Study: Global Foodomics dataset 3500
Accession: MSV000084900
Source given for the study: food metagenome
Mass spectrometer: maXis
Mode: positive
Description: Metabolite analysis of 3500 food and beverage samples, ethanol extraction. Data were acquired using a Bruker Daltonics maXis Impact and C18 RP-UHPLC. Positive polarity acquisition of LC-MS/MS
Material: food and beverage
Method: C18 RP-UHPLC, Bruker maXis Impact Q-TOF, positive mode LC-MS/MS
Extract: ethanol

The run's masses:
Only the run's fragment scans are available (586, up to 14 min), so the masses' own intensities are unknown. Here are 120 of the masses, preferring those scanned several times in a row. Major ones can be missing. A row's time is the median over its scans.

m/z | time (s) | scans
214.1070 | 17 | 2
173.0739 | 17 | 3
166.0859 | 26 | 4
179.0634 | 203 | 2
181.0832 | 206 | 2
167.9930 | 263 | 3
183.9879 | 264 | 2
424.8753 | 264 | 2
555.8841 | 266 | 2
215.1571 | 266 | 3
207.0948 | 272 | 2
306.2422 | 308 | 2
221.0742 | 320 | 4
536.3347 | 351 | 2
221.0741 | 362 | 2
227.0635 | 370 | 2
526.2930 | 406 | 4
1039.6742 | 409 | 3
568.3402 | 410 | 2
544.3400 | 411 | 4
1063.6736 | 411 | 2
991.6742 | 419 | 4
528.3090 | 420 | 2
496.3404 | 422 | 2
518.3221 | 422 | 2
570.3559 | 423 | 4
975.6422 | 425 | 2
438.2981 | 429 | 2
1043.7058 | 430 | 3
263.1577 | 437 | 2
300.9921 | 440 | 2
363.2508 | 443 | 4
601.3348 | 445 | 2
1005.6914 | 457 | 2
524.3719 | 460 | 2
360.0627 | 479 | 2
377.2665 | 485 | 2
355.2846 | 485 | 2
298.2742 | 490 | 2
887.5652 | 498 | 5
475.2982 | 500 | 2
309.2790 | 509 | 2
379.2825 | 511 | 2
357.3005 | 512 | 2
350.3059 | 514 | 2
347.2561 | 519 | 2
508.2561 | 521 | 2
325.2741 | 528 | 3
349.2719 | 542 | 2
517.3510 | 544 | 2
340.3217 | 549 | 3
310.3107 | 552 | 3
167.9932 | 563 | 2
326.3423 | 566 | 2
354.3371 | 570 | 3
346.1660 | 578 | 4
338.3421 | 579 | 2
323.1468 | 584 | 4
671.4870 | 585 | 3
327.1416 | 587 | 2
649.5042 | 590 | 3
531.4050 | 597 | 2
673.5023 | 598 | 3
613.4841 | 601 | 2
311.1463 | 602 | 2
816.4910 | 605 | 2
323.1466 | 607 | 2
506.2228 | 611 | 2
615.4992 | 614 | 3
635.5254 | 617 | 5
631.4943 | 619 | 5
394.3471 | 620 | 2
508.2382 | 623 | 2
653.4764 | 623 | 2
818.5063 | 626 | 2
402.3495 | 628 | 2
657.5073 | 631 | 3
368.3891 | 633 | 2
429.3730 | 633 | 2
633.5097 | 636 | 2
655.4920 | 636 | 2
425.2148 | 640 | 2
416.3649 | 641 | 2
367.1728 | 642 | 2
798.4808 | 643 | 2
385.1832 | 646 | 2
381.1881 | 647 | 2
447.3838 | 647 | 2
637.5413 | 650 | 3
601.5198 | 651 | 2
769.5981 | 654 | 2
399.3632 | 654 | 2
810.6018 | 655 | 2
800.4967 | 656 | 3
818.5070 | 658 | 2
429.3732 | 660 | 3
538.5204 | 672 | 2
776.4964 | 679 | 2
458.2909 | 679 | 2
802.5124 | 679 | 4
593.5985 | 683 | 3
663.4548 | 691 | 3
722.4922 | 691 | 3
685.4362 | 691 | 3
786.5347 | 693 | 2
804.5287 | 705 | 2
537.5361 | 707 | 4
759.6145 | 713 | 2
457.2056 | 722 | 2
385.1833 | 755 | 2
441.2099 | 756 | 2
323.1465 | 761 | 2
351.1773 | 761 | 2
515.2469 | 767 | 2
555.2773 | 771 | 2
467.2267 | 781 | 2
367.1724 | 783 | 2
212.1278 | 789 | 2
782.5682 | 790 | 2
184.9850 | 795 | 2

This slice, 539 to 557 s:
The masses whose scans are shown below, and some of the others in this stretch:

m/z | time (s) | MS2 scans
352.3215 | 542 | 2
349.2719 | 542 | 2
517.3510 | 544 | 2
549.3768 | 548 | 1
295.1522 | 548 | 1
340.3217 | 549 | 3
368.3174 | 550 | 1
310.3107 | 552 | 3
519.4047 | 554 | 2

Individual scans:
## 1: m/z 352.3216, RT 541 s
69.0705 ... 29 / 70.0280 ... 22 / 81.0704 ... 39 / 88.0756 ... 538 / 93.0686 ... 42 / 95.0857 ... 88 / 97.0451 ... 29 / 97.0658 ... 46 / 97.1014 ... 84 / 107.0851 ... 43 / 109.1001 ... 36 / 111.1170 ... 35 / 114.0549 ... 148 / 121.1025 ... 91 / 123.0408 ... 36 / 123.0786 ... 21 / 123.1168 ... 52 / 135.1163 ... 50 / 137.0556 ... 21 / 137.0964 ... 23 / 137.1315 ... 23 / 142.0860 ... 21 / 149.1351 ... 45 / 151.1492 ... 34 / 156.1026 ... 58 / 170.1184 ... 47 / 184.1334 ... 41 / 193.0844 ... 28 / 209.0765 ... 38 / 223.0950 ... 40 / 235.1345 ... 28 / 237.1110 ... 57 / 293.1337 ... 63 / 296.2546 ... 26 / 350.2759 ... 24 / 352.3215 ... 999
[M+H]+ of C22H41NO2; a weak lead is 1-morpholin-4-yloctadec-9-en-1-one, CCCCCCCCC=CCCCCCCCC(=O)N1CCOCC1 or something close to it. Estimated probability 0.69.
Peak assignments: m/z 69.0705 C5H9+ | m/z 70.0280 C3H4NO+ | m/z 81.0704 C6H9+ | m/z 88.0756 C4H10NO+ | m/z 95.0857 C7H11+ | m/z 97.1014 C7H13+ | m/z 107.0851 C8H11+ | m/z 109.1001 C8H13+ | m/z 111.1170 C8H15+ | m/z 114.0549 C5H8NO2+ | m/z 123.1168 C9H15+ | m/z 135.1163 C10H15+ | m/z 137.0964 C9H13O+ | m/z 137.1315 C10H17+ | m/z 156.1026 C8H14NO2+ | m/z 184.1334 C10H18NO2+ | m/z 352.3215 precursor

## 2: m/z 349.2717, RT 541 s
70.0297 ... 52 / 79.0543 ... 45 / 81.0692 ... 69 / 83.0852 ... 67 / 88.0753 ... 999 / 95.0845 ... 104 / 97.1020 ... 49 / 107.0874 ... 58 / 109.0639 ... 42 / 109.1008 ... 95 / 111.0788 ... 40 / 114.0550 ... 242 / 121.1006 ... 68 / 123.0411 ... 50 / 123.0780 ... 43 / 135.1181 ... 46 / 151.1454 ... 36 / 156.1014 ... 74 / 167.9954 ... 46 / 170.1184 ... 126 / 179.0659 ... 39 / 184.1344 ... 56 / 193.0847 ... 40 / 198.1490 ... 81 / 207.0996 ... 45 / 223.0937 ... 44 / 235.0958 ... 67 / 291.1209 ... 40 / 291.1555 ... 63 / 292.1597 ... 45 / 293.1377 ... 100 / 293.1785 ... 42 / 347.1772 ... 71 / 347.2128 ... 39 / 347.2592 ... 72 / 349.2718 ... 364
Best ion formula, uncertain: C20H38NaO3+. Another ion of the same compound would help confirm this. Some main peaks are unassigned, so the spectrum may be mixed.

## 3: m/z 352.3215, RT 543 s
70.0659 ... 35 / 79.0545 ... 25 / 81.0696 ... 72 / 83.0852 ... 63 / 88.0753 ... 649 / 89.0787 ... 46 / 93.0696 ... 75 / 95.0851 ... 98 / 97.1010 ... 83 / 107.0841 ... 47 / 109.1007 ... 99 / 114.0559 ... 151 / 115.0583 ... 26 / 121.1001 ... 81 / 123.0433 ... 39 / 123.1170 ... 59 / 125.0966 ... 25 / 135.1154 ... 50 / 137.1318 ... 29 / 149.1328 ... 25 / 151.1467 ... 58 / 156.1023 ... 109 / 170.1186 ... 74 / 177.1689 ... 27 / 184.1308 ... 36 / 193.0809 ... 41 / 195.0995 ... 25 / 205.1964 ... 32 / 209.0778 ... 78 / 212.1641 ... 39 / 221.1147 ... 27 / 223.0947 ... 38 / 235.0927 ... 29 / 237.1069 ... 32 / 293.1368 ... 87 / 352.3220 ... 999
[M+H]+ of C22H41NO2; a weak lead is 1-morpholin-4-yloctadec-9-en-1-one, CCCCCCCCC=CCCCCCCCC(=O)N1CCOCC1 or something close to it. Estimated probability 0.69.
Peak assignments: m/z 70.0659 C4H8N+ | m/z 81.0696 C6H9+ | m/z 83.0852 C6H11+ | m/z 88.0753 C4H10NO+ | m/z 93.0696 C7H9+ | m/z 95.0851 C7H11+ | m/z 97.1010 C7H13+ | m/z 109.1007 C8H13+ | m/z 121.1001 C9H13+ | m/z 123.1170 C9H15+ | m/z 137.1318 C10H17+ | m/z 156.1023 C8H14NO2+ | m/z 212.1641 C12H22NO2+ | m/z 352.3220 precursor

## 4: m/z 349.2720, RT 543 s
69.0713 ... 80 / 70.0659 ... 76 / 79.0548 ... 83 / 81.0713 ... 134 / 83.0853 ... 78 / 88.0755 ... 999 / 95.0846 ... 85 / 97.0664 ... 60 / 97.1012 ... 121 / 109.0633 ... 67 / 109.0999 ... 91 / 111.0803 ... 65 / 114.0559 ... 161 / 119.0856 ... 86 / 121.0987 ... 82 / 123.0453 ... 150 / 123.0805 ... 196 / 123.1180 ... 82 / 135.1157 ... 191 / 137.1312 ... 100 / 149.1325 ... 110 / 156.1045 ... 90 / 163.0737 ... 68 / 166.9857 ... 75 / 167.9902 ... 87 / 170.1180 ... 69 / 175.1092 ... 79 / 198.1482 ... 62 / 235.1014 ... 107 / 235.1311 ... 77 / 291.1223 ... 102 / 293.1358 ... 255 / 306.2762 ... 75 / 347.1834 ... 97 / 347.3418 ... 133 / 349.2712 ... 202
Best ion formula, uncertain: C20H38NaO3+. Another ion of the same compound would help confirm this. Some main peaks are unassigned, so the spectrum may be mixed.

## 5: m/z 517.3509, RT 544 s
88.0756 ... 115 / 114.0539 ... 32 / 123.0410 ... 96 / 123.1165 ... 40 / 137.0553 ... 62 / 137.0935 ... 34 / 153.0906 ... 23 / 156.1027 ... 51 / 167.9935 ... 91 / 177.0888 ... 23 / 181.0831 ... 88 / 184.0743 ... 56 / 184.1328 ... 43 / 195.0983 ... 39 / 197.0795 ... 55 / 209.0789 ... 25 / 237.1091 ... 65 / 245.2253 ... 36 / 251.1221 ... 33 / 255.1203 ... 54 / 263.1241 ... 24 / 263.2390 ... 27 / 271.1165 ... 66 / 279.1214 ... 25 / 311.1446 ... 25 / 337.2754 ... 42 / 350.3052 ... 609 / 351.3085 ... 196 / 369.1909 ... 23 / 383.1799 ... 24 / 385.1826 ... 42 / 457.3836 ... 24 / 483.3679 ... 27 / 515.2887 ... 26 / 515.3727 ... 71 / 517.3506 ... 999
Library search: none. Formula: undetermined. Fragments with one fitting formula: 123.1165 C9H15+, 88.0756 C4H10NO+.

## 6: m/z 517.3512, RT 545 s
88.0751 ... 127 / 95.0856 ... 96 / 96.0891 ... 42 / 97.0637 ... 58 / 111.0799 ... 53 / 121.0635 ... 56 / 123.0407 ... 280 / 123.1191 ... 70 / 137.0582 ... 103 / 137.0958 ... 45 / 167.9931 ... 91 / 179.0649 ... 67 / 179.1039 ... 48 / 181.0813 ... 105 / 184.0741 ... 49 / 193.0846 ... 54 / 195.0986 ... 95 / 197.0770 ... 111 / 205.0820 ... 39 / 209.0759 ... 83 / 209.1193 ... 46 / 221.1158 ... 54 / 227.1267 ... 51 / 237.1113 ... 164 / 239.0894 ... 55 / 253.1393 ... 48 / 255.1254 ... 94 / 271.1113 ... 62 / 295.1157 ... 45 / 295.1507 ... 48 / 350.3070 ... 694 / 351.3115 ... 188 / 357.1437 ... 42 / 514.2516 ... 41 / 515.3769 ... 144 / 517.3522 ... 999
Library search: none. Formula: undetermined. Fragments with one fitting formula: 137.0958 C9H13O+, 111.0799 C7H11O+, 95.0856 C7H11+, 88.0751 C4H10NO+.

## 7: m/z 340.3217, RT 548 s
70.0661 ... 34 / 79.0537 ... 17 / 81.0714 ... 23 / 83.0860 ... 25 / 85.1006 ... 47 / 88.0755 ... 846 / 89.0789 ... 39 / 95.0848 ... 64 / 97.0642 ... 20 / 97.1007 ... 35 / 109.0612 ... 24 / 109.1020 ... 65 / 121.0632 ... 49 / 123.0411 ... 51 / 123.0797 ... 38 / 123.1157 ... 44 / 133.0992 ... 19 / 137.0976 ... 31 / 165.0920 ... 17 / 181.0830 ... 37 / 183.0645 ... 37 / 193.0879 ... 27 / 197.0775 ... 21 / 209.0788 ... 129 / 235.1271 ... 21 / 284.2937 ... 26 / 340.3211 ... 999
Composition C21H42NO2+; not identified further. A better scan would help confirm this. Estimated probability 0.94.
Peak assignments: m/z 85.1006 C6H13+ | m/z 88.0755 C4H10NO+ | m/z 95.0848 C7H11+ | m/z 97.1007 C7H13+ | m/z 109.1020 C8H13+ | m/z 123.0797 C8H11O+ | m/z 123.1157 C9H15+ | m/z 340.3211 precursor

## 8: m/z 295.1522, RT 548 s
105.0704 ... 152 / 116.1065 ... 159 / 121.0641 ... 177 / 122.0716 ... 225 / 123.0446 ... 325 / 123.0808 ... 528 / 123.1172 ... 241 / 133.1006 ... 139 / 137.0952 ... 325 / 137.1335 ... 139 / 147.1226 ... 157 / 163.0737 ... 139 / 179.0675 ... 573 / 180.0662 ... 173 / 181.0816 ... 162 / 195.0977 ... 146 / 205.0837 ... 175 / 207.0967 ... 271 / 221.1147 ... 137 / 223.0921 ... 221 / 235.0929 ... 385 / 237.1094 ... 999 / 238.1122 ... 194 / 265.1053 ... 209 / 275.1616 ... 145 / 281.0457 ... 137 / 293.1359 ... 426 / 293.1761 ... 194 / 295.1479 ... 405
Best ion formula, uncertain: C14H24NaO5+. A better scan would help confirm this. Estimated probability 0.74.
Structure candidates for C14H24O5 [M+Na]+, most likely first: 1,2-bis[(4S)-2,2-dimethyl-1,3-dioxolan-4-yl]but-3-en-2-ol, C=CC(O)(CC1COC(C)(C)O1)C1COC(C)(C)O1 (0.10) | something else (0.90)
Peak assignments: m/z 105.0704 C8H9+ | m/z 121.0641 C8H9O+ | m/z 122.0716 C8H10O+• | m/z 123.0808 C8H11O+ | m/z 123.1172 C9H15+ | m/z 133.1006 C10H13+ | m/z 137.0952 C9H13O+ | m/z 179.0675 C8H12NaO3+ | m/z 205.0837 C10H14NaO3+ (C4H10O2 lost) | m/z 221.1147 C11H18NaO3+ (C3H6O2 lost) | m/z 235.0929 C11H16NaO4+ (C3H8O lost) | m/z 237.1094 C11H18NaO4+ (C3H6O lost) | m/z 295.1479 precursor

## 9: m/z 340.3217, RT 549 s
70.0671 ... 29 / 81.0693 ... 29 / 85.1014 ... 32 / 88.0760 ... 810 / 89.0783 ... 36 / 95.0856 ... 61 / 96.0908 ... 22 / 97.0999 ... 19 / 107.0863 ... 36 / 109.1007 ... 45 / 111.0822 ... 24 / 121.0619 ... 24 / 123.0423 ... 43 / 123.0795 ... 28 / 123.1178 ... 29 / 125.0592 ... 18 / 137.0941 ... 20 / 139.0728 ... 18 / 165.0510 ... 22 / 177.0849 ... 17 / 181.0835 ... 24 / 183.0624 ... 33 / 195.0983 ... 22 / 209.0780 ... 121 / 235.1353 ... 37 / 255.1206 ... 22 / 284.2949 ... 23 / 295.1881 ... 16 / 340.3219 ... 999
Composition C21H42NO2+; not identified further. A better scan would help confirm this. Estimated probability 0.95.
Peak assignments: m/z 88.0760 C4H10NO+ | m/z 95.0856 C7H11+ | m/z 107.0863 C8H11+ | m/z 109.1007 C8H13+ | m/z 340.3219 precursor

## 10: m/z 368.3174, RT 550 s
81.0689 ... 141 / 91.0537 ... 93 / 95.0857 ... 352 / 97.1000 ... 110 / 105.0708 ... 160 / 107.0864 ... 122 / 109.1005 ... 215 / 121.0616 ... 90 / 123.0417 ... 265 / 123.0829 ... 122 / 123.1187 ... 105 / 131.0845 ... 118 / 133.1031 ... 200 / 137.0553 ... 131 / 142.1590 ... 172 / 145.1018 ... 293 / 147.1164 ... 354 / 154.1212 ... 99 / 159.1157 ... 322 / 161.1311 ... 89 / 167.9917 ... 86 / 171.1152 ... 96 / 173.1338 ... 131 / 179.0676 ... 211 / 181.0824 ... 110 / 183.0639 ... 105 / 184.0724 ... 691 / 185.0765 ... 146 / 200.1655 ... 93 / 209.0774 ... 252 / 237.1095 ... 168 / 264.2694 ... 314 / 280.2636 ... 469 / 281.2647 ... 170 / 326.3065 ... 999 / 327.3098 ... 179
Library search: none. Formula: undetermined. Precursor loses C2H2O to 326.3065. Fragments with one fitting formula: 147.1164 C11H15+, 142.1590 C9H20N+, 109.1005 C8H13+, 95.0857 C7H11+, 91.0537 C7H7+.

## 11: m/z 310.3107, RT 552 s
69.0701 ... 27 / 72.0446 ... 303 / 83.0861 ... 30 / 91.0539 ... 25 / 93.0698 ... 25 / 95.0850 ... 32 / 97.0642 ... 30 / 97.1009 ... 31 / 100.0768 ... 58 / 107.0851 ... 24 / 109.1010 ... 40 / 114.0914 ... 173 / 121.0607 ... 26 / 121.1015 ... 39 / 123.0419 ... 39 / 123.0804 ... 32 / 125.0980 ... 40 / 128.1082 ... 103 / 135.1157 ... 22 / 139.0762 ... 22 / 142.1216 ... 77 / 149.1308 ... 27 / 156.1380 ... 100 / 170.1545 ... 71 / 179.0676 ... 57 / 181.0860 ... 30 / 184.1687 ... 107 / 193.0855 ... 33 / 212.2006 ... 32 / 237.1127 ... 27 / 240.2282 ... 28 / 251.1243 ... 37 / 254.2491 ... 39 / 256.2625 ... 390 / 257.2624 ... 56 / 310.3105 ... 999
Ion C20H40NO+, likely [M+H]+ of C20H39NO; structure open. Estimated probability 0.81.
Structure candidates for C20H41NO2 [M+H-H2O]+, most likely first: (2-amino-2-methylpropyl) hexadecanoate, CCCCCCCCCCCCCCCC(=O)OCC(C)(C)N (0.09) | something else (0.91)
Peak assignments: m/z 69.0701 C5H9+ | m/z 72.0446 C3H6NO+ | m/z 83.0861 C6H11+ | m/z 91.0539 C7H7+ | m/z 93.0698 C7H9+ | m/z 95.0850 C7H11+ | m/z 97.0642 C6H9O+ | m/z 97.1009 C7H13+ | m/z 107.0851 C8H11+ | m/z 109.1010 C8H13+ | m/z 114.0914 C6H12NO+ | m/z 121.1015 C9H13+ | m/z 123.0804 C8H11O+ | m/z 135.1157 C10H15+ | m/z 142.1216 C8H16NO+ | m/z 156.1380 C9H18NO+ | m/z 170.1545 C10H20NO+ | m/z 184.1687 C11H22NO+ | m/z 212.2006 C13H26NO+ (C7H14 lost) | m/z 256.2625 C16H34NO+ (C4H6 lost) | m/z 310.3105 precursor

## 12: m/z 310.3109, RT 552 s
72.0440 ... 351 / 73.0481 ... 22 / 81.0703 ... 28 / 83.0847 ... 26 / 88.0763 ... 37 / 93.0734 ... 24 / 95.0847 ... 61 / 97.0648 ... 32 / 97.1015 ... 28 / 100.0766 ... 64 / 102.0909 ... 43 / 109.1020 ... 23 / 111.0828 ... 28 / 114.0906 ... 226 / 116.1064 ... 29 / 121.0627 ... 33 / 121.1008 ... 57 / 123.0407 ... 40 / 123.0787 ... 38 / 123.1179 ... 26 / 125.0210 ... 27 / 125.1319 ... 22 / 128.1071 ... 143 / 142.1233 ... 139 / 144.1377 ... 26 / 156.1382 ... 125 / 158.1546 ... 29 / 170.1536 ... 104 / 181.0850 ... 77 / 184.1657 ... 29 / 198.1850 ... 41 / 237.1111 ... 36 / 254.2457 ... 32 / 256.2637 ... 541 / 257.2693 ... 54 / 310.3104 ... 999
Ion C20H40NO+, likely [M+H]+ of C20H39NO; structure open. Estimated probability 0.82.
Structure candidates for C20H41NO2 [M+H-H2O]+, most likely first: (2-amino-2-methylpropyl) hexadecanoate, CCCCCCCCCCCCCCCC(=O)OCC(C)(C)N (0.09) | something else (0.91)
Peak assignments: m/z 72.0440 C3H6NO+ | m/z 81.0703 C6H9+ | m/z 83.0847 C6H11+ | m/z 88.0763 C4H10NO+ | m/z 95.0847 C7H11+ | m/z 97.0648 C6H9O+ | m/z 97.1015 C7H13+ | m/z 102.0909 C5H12NO+ | m/z 114.0906 C6H12NO+ | m/z 116.1064 C6H14NO+ | m/z 121.1008 C9H13+ | m/z 125.1319 C9H17+ | m/z 128.1071 C7H14NO+ | m/z 142.1233 C8H16NO+ | m/z 144.1377 C8H18NO+ | m/z 156.1382 C9H18NO+ | m/z 158.1546 C9H20NO+ | m/z 170.1536 C10H20NO+ | m/z 198.1850 C12H24NO+ | m/z 256.2637 C16H34NO+ (C4H6 lost) | m/z 310.3104 precursor

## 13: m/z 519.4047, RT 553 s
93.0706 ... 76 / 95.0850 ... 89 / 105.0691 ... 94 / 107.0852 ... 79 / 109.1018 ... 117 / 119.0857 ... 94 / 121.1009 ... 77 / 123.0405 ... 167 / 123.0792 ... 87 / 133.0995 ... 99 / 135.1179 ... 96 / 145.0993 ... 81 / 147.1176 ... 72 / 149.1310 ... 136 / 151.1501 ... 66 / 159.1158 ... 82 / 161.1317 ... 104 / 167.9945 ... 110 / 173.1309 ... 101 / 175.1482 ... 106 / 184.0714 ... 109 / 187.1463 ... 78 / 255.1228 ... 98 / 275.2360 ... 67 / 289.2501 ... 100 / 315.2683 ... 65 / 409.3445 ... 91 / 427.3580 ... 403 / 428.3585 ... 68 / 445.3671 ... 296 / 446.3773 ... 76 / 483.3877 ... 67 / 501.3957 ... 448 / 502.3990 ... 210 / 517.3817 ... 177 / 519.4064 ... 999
Composition C32H55O5+; not identified further.

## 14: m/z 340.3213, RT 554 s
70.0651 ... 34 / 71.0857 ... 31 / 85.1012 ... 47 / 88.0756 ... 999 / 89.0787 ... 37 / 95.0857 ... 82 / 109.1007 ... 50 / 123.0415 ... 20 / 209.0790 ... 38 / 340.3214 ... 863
Ion C21H42NO2+, likely [M+H]+ of C21H41NO2; structure open. Estimated probability 0.80.
Structure candidates for C21H41NO2 [M+H]+, most likely first: 1-morpholin-4-ylheptadecan-1-one, CCCCCCCCCCCCCCCCC(=O)N1CCOCC1 (0.28) | something else (0.72)
Peak assignments: m/z 85.1012 C6H13+ | m/z 88.0756 C4H10NO+ | m/z 95.0857 C7H11+ | m/z 109.1007 C8H13+ | m/z 340.3214 precursor

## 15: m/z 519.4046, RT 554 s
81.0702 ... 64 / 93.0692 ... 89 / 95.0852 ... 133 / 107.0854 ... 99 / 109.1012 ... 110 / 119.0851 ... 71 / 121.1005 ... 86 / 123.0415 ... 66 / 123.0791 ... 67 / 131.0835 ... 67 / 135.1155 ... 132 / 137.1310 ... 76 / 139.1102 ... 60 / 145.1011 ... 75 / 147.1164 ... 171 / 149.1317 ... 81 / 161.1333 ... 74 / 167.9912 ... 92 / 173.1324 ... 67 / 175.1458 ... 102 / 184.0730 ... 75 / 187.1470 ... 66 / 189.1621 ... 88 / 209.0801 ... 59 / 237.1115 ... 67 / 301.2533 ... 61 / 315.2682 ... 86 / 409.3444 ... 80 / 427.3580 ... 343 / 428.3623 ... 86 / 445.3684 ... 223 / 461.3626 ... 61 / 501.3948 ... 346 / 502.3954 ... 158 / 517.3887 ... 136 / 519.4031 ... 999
Composition C32H55O5+; not identified further. Estimated probability 0.95.
Peak assignments: m/z 81.0702 C6H9+ | m/z 93.0692 C7H9+ | m/z 95.0852 C7H11+ | m/z 107.0854 C8H11+ | m/z 109.1012 C8H13+ | m/z 119.0851 C9H11+ | m/z 121.1005 C9H13+ | m/z 145.1011 C11H13+ | m/z 147.1164 C11H15+ | m/z 149.1317 C11H17+ | m/z 173.1324 C13H17+ | m/z 187.1470 C14H19+ | m/z 209.0801 C11H13O4+ | m/z 237.1115 C13H17O4+ | m/z 315.2682 C22H35O+ | m/z 409.3444 C29H45O+ | m/z 445.3684 C29H49O3+ (C3H6O2 lost) | m/z 461.3626 C29H49O4+ (C3H6O lost) | m/z 501.3948 C32H53O4+ (H2O lost) | m/z 519.4031 precursor

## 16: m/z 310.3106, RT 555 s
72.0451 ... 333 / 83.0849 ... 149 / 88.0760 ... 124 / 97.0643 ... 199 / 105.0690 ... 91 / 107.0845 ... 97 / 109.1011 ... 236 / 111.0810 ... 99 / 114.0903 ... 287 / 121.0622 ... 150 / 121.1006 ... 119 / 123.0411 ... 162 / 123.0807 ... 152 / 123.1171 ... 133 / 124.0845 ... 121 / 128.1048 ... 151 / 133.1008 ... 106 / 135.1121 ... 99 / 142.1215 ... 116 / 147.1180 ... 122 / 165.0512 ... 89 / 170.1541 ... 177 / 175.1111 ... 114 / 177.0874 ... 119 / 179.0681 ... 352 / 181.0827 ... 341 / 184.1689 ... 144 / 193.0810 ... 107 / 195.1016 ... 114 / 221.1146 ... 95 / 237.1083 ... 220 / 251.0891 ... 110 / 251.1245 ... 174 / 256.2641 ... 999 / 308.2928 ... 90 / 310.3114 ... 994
Best ion formula, uncertain: C20H40NO+.

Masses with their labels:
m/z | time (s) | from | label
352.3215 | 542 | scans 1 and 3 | tentatively 1-morpholin-4-yloctadec-9-en-1-one or an isomer, C22H41NO2 [M+H]+, usually a lab contaminant
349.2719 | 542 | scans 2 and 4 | tentatively C20H38NaO3+ (the spectrum may be mixed)
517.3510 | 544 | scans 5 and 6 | not assigned
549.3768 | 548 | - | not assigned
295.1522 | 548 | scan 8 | tentatively C14H24NaO5+
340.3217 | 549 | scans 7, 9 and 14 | probably C21H41NO2 [M+H]+
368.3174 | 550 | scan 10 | not assigned
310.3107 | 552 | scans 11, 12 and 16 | probably C20H39NO [M+H]+
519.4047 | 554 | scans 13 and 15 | probably C32H55O5+